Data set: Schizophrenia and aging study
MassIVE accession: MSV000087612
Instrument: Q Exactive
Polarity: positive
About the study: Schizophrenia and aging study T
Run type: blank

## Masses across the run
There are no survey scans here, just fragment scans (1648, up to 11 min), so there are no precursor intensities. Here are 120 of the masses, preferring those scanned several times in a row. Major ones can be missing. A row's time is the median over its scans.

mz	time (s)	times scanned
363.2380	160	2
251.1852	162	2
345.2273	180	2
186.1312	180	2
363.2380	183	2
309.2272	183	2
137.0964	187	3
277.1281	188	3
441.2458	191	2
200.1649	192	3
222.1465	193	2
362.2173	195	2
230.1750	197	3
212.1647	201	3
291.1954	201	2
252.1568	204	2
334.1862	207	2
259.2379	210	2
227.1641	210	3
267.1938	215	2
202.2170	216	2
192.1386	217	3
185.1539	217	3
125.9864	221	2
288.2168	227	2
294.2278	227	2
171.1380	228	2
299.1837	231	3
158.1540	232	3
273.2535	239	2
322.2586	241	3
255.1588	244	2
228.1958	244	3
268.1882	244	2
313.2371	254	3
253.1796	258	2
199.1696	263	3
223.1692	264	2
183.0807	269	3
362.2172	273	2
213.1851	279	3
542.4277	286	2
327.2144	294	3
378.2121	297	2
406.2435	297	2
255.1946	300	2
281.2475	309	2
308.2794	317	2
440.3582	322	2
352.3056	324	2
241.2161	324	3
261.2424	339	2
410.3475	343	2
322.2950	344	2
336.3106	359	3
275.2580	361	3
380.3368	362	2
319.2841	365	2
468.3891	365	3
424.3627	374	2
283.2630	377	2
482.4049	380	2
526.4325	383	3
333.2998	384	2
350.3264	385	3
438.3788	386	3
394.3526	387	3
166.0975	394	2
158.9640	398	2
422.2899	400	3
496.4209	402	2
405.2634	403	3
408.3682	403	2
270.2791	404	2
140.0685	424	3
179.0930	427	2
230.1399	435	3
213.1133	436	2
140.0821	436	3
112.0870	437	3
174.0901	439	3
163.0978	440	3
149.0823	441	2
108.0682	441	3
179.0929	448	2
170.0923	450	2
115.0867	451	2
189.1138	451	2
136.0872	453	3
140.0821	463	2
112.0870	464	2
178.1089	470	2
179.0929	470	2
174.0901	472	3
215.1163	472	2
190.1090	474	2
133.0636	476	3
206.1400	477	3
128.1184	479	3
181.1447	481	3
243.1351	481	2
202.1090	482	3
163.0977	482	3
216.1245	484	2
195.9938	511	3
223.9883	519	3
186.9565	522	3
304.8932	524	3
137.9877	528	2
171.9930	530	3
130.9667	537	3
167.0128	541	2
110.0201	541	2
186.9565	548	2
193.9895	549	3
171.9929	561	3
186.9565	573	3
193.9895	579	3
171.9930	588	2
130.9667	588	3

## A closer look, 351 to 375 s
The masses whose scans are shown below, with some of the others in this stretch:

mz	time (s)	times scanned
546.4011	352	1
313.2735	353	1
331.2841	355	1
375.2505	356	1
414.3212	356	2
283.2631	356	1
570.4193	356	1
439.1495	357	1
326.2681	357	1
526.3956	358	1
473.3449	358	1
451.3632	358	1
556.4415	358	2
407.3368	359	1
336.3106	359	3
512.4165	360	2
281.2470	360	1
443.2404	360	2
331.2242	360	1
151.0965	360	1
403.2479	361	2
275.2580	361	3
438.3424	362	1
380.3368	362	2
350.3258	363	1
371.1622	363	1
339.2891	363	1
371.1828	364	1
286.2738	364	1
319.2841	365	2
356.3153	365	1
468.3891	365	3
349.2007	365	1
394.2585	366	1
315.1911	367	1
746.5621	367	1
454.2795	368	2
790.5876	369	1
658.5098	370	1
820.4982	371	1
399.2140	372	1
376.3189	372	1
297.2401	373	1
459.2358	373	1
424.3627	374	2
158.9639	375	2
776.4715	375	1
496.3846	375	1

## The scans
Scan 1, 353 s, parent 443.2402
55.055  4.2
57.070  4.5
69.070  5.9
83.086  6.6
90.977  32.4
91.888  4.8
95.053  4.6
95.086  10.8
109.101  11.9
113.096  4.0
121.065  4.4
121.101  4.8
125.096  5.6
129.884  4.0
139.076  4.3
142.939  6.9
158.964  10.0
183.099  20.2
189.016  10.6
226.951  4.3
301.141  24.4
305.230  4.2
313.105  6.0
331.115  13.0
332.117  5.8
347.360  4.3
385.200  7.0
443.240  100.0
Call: Likely formula C24H36O6 ([M+Na]+, ion C24H36NaO6+). Likely class: Benzene and substituted derivatives.
Peak assignments: 443.240 precursor; 385.200 C21H30NaO5+ loss of C3H6O; 331.115 C16H20NaO6+; 313.105 C16H18NaO5+; 301.141 C16H22NaO4+; 189.016 C8H6NaO4+; 183.099 C8H16NaO3+; 139.076 C8H11O2+; 125.096 C8H13O+; 121.101 C9H13+; 121.065 C8H9O+; 113.096 C7H13O+; 109.101 C8H13+; 95.086 C7H11+; 83.086 C6H11+; 69.070 C5H9+; 57.070 C4H9+; 55.055 C4H7+

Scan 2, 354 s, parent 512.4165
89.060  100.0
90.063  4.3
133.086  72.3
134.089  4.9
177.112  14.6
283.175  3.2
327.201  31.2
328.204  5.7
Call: Likely formula C26H54O8 ([M+NH4]+, ion C26H58NO8+).
Peak assignments: 327.201 C14H31O8+; 177.112 C8H17O4+; 133.086 C6H13O3+; 89.060 C4H9O2+

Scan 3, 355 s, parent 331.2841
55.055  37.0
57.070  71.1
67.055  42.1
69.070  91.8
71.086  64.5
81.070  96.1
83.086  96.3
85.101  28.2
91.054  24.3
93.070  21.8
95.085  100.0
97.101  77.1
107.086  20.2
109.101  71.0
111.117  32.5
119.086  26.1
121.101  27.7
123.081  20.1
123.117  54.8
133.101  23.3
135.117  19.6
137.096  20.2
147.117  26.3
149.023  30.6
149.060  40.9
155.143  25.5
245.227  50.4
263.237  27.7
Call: Likely formula C19H38O4 ([M+H]+, ion C19H39O4+). Likely class: Fatty Acyls.
Candidates for C19H38O4 [M+H]+, with the chance of each: methyl 9,18-dihydroxyoctadecanoate, COC(=O)CCCCCCCC(O)CCCCCCCCCO, p=0.18; methyl 10,18-dihydroxyoctadecanoate, COC(=O)CCCCCCCCC(O)CCCCCCCCO, p=0.16; methyl 9,10-dihydroxyoctadecanoate, CCCCCCCCC(O)C(O)CCCCCCCC(=O)OC, p=0.04; none of these, p=0.62
Peak assignments: 263.237 C18H31O+; 245.227 C18H29+; 155.143 C10H19O+; 147.117 C11H15+; 137.096 C9H13O+; 135.117 C10H15+; 133.101 C10H13+; 123.117 C9H15+; 123.081 C8H11O+; 121.101 C9H13+; 119.086 C9H11+; 111.117 C8H15+; 109.101 C8H13+; 107.086 C8H11+; 97.101 C7H13+; 95.085 C7H11+; 93.070 C7H9+; 91.054 C7H7+; 85.101 C6H13+; 83.086 C6H11+; 81.070 C6H9+; 71.086 C5H11+; 69.070 C5H9+; 67.055 C5H7+; 57.070 C4H9+; 55.055 C4H7+

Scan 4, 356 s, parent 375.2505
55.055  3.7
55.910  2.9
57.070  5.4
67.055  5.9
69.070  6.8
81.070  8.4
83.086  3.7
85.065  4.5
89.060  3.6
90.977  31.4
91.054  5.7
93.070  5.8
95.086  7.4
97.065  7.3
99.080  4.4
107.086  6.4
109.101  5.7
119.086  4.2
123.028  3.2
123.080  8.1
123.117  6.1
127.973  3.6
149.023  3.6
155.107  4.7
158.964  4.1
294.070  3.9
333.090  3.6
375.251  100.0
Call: Composition C21H36NaO4+; not identified further. Another ion of the same compound would help confirm this.
Peak assignments: 375.251 precursor; 155.107 C9H15O2+; 123.117 C9H15+; 123.080 C8H11O+; 119.086 C9H11+; 109.101 C8H13+; 107.086 C8H11+; 99.080 C6H11O+; 97.065 C6H9O+; 95.086 C7H11+; 93.070 C7H9+; 91.054 C7H7+; 85.065 C5H9O+; 83.086 C6H11+; 81.070 C6H9+; 69.070 C5H9+; 67.055 C5H7+; 57.070 C4H9+; 55.055 C4H7+

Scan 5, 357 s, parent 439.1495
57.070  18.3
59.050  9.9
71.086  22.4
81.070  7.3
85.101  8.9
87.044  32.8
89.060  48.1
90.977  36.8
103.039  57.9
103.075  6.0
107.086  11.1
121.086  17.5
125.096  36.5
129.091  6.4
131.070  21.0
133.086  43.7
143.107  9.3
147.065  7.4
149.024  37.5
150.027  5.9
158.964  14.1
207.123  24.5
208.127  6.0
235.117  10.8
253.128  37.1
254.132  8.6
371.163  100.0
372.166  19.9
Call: Small ions: 147.065 C6H11O4+, 143.107 C8H15O2+, 133.086 C6H13O3+, 131.070 C6H11O3+, 129.091 C7H13O2+, 125.096 C8H13O+, 121.086 C5H13O3+, 107.086 C8H11+, 103.075 C5H11O2+, 103.039 C4H7O3+, 89.060 C4H9O2+, 87.044 C4H7O2+, 85.101 C6H13+, 81.070 C6H9+, 71.086 C5H11+, 59.050 C3H7O+, 57.070 C4H9+.

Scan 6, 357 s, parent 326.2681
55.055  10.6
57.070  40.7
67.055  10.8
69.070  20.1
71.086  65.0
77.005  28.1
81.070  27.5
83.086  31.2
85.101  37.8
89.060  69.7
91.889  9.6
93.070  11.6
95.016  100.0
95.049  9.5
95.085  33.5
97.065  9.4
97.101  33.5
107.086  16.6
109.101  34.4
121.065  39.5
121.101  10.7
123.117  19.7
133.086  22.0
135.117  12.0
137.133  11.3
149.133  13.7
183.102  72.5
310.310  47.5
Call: Likely formula C19H32O3 ([M+NH4]+, ion C19H36NO3+).
Peak assignments: 183.102 C10H15O3+; 149.133 C11H17+; 137.133 C10H17+; 135.117 C10H15+; 123.117 C9H15+; 121.101 C9H13+; 121.065 C8H9O+; 109.101 C8H13+; 107.086 C8H11+; 97.101 C7H13+; 97.065 C6H9O+; 95.085 C7H11+; 95.049 C6H7O+; 93.070 C7H9+; 85.101 C6H13+; 83.086 C6H11+; 81.070 C6H9+; 71.086 C5H11+; 69.070 C5H9+; 67.055 C5H7+; 57.070 C4H9+; 55.055 C4H7+

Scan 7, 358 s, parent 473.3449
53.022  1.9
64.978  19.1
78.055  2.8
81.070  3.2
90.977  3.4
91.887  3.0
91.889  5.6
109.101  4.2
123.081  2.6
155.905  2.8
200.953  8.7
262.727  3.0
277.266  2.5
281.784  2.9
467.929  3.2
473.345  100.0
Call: Composition C24H50NaO7+; not identified further. Another ion of the same compound would help confirm this.

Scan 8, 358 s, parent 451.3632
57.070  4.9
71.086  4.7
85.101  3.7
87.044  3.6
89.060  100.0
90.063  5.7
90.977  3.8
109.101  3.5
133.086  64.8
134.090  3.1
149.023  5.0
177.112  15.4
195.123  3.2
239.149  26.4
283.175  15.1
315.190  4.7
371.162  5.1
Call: Tentatively Hexaethylene glycol monododecyl ether, CCCCCCCCCCCCOCCOCCOCCOCCOCCOCCO or a related isomer (C24H50O7, [M+H]+). Likely class: Organooxygen compounds.
Peak assignments: 283.175 C12H27O7+; 239.149 C10H23O6+; 71.086 C5H11+; 57.070 C4H9+

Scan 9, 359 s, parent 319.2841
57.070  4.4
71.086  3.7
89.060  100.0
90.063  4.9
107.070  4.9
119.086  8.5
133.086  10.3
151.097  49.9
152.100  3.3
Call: Triethylene Glycol Monododecyl Ether, C18H38O4, [M+H]+, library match (level 2). SMILES C(CCC)CCCCCCCCOCCOCCOCCO Chain isomers are possible.
Peak assignments: 151.097 C6H15O4+; 107.070 C4H11O3+; 71.086 C5H11+; 57.070 C4H9+

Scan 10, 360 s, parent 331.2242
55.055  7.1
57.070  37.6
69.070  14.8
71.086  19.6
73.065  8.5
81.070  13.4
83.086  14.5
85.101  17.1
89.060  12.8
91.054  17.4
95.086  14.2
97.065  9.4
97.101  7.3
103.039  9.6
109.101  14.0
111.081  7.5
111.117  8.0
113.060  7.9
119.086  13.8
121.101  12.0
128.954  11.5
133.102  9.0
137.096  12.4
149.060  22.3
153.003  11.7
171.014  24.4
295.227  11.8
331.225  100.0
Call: Comes out with scan 6, and the two masses fit one molecule, C19H32O3, as [M+NH4]+ there and [M+Na]+ here. The ion is then C19H32NaO3+.
Peak assignments: 331.225 precursor; 295.227 C18H31O3+ loss of CHNa; 149.060 C9H9O2+; 137.096 C9H13O+; 133.102 C10H13+; 121.101 C9H13+; 119.086 C9H11+; 113.060 C6H9O2+; 111.117 C8H15+; 111.081 C7H11O+; 109.101 C8H13+; 103.039 C4H7O3+; 97.101 C7H13+; 97.065 C6H9O+; 95.086 C7H11+; 91.054 C7H7+; 85.101 C6H13+; 83.086 C6H11+; 81.070 C6H9+; 73.065 C4H9O+; 71.086 C5H11+; 69.070 C5H9+; 57.070 C4H9+; 55.055 C4H7+

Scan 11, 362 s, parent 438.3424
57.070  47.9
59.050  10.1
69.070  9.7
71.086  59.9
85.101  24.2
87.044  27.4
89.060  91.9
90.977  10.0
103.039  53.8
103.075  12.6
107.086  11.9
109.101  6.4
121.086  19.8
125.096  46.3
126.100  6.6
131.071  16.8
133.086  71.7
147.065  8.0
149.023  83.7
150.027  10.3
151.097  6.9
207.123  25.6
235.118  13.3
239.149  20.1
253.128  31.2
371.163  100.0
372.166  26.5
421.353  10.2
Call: Ion formula probably C22H48NO7+.
Candidates for C22H44O7 [M+NH4]+, with the chance of each: 3,6,9,12,15-Pentaoxaheptacosanoicacid, CCCCCCCCCCCCOCCOCCOCCOCCOCC(=O)O, p=0.17; CCCCCCCCCCCCOC(=O)COCCOCCOCCOCCO (in silico), p=0.07; none of these, p=0.76
Peak assignments: 253.128 C10H21O7+; 239.149 C10H23O6+; 235.118 C10H19O6+; 207.123 C9H19O5+; 151.097 C6H15O4+; 147.065 C6H11O4+; 133.086 C6H13O3+; 131.071 C6H11O3+; 125.096 C8H13O+; 121.086 C5H13O3+; 109.101 C8H13+; 107.086 C8H11+; 103.075 C5H11O2+; 103.039 C4H7O3+; 89.060 C4H9O2+; 87.044 C4H7O2+; 85.101 C6H13+; 71.086 C5H11+; 69.070 C5H9+; 59.050 C3H7O+; 57.070 C4H9+

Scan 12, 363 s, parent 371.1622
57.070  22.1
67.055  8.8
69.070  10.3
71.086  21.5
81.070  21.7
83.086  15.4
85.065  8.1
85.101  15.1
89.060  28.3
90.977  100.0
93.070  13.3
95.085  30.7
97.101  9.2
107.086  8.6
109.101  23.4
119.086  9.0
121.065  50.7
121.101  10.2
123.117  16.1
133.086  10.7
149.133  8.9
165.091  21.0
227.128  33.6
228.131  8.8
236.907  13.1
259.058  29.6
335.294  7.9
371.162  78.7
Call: Small ions: 149.133 C11H17+, 133.086 C6H13O3+, 123.117 C9H15+, 121.101 C9H13+, 121.065 C8H9O+, 119.086 C9H11+, 109.101 C8H13+, 107.086 C8H11+, 97.101 C7H13+, 95.085 C7H11+, 93.070 C7H9+, 89.060 C4H9O2+, 85.101 C6H13+, 85.065 C5H9O+, 83.086 C6H11+, 81.070 C6H9+, 71.086 C5H11+, 69.070 C5H9+, 67.055 C5H7+, 57.070 C4H9+.

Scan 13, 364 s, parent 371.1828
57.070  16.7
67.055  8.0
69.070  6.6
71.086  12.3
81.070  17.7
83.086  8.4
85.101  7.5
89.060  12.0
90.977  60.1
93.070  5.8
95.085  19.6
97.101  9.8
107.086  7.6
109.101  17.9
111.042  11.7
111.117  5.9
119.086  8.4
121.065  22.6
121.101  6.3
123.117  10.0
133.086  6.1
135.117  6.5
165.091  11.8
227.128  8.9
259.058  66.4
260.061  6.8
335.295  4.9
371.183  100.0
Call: Ion formula probably C20H28NaO5+.
Peak assignments: 371.183 precursor; 259.058 C12H12NaO5+; 227.128 C12H19O4+; 165.091 C10H13O2+; 135.117 C10H15+; 123.117 C9H15+; 121.101 C9H13+; 121.065 C8H9O+; 119.086 C9H11+; 111.117 C8H15+; 111.042 C4H8NaO2+; 109.101 C8H13+; 107.086 C8H11+; 97.101 C7H13+; 95.085 C7H11+; 93.070 C7H9+; 85.101 C6H13+; 83.086 C6H11+; 81.070 C6H9+; 71.086 C5H11+; 69.070 C5H9+; 67.055 C5H7+; 57.070 C4H9+

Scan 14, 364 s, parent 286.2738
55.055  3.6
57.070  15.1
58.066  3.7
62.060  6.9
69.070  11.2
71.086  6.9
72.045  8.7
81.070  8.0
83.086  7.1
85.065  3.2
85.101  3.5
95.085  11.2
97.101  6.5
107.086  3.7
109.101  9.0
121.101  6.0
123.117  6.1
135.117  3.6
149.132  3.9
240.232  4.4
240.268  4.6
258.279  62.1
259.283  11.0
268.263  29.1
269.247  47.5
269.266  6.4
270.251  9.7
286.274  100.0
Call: Likely formula C17H35NO2 ([M+H]+, ion C17H36NO2+).
Peak assignments: 286.274 precursor; 269.247 C17H33O2+ loss of NH3; 268.263 C17H34NO+ loss of H2O; 258.279 C16H36NO+ loss of CO; 240.268 C16H34N+ loss of CH2O2; 240.232 C15H30NO+ loss of C2H6O; 149.132 C11H17+; 135.117 C10H15+; 123.117 C9H15+; 121.101 C9H13+; 109.101 C8H13+; 107.086 C8H11+; 97.101 C7H13+; 95.085 C7H11+; 85.101 C6H13+; 85.065 C5H9O+; 83.086 C6H11+; 81.070 C6H9+; 72.045 C3H6NO+; 71.086 C5H11+; 69.070 C5H9+; 62.060 C2H8NO+; 58.066 C3H8N+; 57.070 C4H9+; 55.055 C4H7+

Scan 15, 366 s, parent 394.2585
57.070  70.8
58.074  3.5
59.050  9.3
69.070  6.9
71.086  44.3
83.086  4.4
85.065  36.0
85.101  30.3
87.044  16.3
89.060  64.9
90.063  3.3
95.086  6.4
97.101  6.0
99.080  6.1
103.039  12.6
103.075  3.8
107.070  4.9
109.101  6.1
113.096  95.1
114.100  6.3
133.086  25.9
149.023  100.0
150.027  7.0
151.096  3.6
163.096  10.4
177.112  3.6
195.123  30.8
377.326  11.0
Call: Likely formula C22H32O5 ([M+NH4]+, ion C22H36NO5+).
Peak assignments: 195.123 C8H19O5+; 163.096 C7H15O4+; 149.023 C8H5O3+; 113.096 C7H13O+; 109.101 C8H13+; 107.070 C4H11O3+; 103.039 C4H7O3+; 99.080 C6H11O+; 97.101 C7H13+; 95.086 C7H11+; 87.044 C4H7O2+; 85.101 C6H13+; 85.065 C5H9O+; 83.086 C6H11+; 71.086 C5H11+; 69.070 C5H9+; 59.050 C3H7O+; 57.070 C4H9+

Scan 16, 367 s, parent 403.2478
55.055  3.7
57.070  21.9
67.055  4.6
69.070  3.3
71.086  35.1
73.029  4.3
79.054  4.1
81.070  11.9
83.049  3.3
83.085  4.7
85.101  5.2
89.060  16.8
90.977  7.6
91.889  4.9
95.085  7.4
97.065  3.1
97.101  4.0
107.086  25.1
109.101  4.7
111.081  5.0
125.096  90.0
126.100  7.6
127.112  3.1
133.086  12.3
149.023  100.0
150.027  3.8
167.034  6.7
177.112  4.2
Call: Likely formula C24H34O5 ([M+H]+, ion C24H35O5+).
Peak assignments: 167.034 C8H7O4+; 149.023 C8H5O3+; 125.096 C8H13O+; 111.081 C7H11O+; 109.101 C8H13+; 107.086 C8H11+; 95.085 C7H11+; 85.101 C6H13+; 83.085 C6H11+; 81.070 C6H9+; 79.054 C6H7+; 73.029 C3H5O2+; 71.086 C5H11+; 67.055 C5H7+; 57.070 C4H9+

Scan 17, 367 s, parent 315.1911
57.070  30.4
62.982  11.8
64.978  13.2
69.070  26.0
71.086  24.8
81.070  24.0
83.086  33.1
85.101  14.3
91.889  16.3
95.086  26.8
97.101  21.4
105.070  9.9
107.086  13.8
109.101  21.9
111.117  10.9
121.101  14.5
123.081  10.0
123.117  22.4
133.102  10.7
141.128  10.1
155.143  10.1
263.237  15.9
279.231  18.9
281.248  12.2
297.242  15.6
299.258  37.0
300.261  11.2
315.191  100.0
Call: Small ions: 155.143 C10H19O+, 141.128 C9H17O+, 133.102 C10H13+, 123.117 C9H15+, 123.081 C8H11O+, 121.101 C9H13+, 111.117 C8H15+, 109.101 C8H13+, 107.086 C8H11+, 105.070 C8H9+, 97.101 C7H13+, 95.086 C7H11+, 85.101 C6H13+, 83.086 C6H11+, 81.070 C6H9+, 71.086 C5H11+, 69.070 C5H9+, 57.070 C4H9+.

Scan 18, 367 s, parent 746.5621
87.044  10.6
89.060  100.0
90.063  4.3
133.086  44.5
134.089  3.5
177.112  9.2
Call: Likely formula C37H76O13 ([M+NH4]+, ion C37H80NO13+).
Candidates for C37H76O13 [M+NH4]+, with the chance of each: CCCCCCCCCCCCCOCCOCCOCCOCCOCCOCCOCCOCCOCCOCCOCCOCCO, p=0.46; CC(C)CCCCCCCCCCOCCOCCOCCOCCOCCOCCOCCOCCOCCOCCOCCOCCO, p=0.04; none of these, p=0.50
Peak assignments: 177.112 C8H17O4+; 133.086 C6H13O3+; 89.060 C4H9O2+; 87.044 C4H7O2+

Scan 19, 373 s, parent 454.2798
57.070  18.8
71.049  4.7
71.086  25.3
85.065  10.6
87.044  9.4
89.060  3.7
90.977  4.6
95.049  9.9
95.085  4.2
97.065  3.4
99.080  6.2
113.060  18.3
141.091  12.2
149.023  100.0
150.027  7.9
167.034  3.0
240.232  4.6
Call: Tentative formulas, best first: C24H40NO7+ 0.85. Assuming C24H40NO7+: fragment formulas: 240.232 C15H30NO+, 149.023 C8H5O3+, 141.091 C8H13O2+, 113.060 C6H9O2+, 99.080 C6H11O+, 95.085 C7H11+, 95.049 C6H7O+, 87.044 C4H7O2+, 85.065 C5H9O+, 71.086 C5H11+, 71.049 C4H7O+, 57.070 C4H9+.

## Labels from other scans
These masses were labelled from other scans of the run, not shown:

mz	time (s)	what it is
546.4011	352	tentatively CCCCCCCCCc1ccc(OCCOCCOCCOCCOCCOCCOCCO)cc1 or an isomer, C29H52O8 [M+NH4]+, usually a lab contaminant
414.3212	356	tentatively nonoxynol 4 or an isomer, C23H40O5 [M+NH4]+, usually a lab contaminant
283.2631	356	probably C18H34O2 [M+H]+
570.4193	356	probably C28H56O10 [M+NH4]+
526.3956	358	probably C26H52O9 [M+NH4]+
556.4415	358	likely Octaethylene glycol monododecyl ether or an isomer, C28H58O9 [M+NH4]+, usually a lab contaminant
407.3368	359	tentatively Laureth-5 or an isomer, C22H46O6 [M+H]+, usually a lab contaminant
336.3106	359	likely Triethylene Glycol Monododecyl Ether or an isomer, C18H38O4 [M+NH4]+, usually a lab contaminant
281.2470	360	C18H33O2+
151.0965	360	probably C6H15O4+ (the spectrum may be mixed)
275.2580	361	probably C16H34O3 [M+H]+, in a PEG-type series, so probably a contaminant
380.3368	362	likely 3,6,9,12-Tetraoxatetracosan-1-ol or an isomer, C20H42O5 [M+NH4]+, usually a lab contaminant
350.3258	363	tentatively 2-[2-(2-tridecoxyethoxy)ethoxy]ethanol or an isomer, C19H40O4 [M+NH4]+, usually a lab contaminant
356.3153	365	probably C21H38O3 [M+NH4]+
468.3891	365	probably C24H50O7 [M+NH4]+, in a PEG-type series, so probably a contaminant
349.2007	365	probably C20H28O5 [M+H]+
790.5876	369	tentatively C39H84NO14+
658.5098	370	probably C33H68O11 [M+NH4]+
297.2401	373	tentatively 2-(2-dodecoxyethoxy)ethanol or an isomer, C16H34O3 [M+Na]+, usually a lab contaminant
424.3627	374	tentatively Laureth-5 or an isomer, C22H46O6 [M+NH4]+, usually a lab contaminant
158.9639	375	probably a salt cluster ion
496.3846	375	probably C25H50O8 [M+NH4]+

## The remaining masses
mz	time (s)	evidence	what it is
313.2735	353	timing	probably [M+H-H2O]+ of the molecule that gives 331.2841 (C19H38O4)
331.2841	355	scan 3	probably C19H38O4 [M+H]+
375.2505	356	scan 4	probably C21H36NaO4+
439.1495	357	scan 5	not assigned
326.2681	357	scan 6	probably C19H32O3 [M+NH4]+, in a PEG-type series, so probably a contaminant
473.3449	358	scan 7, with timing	probably [M+Na]+ of the molecule that gives 451.3632 (tentatively Hexaethylene glycol monododecyl ether or an isomer), usually a lab contaminant
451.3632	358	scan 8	tentatively Hexaethylene glycol monododecyl ether or an isomer, C24H50O7 [M+H]+, usually a lab contaminant
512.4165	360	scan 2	probably C26H54O8 [M+NH4]+, in a PEG-type series, so probably a contaminant
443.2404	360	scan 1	probably C24H36O6 [M+Na]+
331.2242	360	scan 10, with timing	probably [M+Na]+ of the molecule that gives 326.2681 (C19H32O3), in a PEG-type series, so probably a contaminant
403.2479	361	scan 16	probably C24H34O5 [M+H]+
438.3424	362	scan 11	tentatively C22H48NO7+
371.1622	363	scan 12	not assigned
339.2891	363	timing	probably [M+H]+ of the molecule that gives 356.3153 (C21H38O3)
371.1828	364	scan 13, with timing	probably [M+Na]+ of the molecule that gives 349.2007 (C20H28O5)
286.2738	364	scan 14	probably C17H35NO2 [M+H]+
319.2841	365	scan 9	putatively Triethylene Glycol Monododecyl Ether or an isomer, C18H38O4 [M+H]+, usually a lab contaminant
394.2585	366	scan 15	probably C22H32O5 [M+NH4]+
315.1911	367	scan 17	not assigned
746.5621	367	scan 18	probably C37H76O13 [M+NH4]+
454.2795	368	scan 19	not assigned
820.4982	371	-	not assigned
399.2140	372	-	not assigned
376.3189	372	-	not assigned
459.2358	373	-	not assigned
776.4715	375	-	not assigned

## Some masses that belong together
- At 355 s, 2 masses probably come from one molecule, C19H38O4: 331.2841 [M+H]+ and 313.2735 [M+H-H2O]+.
- At 357 s, 2 masses probably come from one molecule, C19H32O3, in a PEG-type series, so probably a contaminant: 326.2681 [M+NH4]+ and 331.2242 [M+Na]+.
- At 358 s, 2 masses probably come from one molecule, tentatively Hexaethylene glycol monododecyl ether or an isomer (C24H50O7), usually a lab contaminant: 451.3632 [M+H]+ and 473.3449 [M+Na]+.
- At 365 s, 2 masses probably come from one molecule, C21H38O3: 356.3153 [M+NH4]+ and 339.2891 [M+H]+.
- At 365 s, 2 masses probably come from one molecule, C20H28O5: 349.2007 [M+H]+ and 371.1828 [M+Na]+.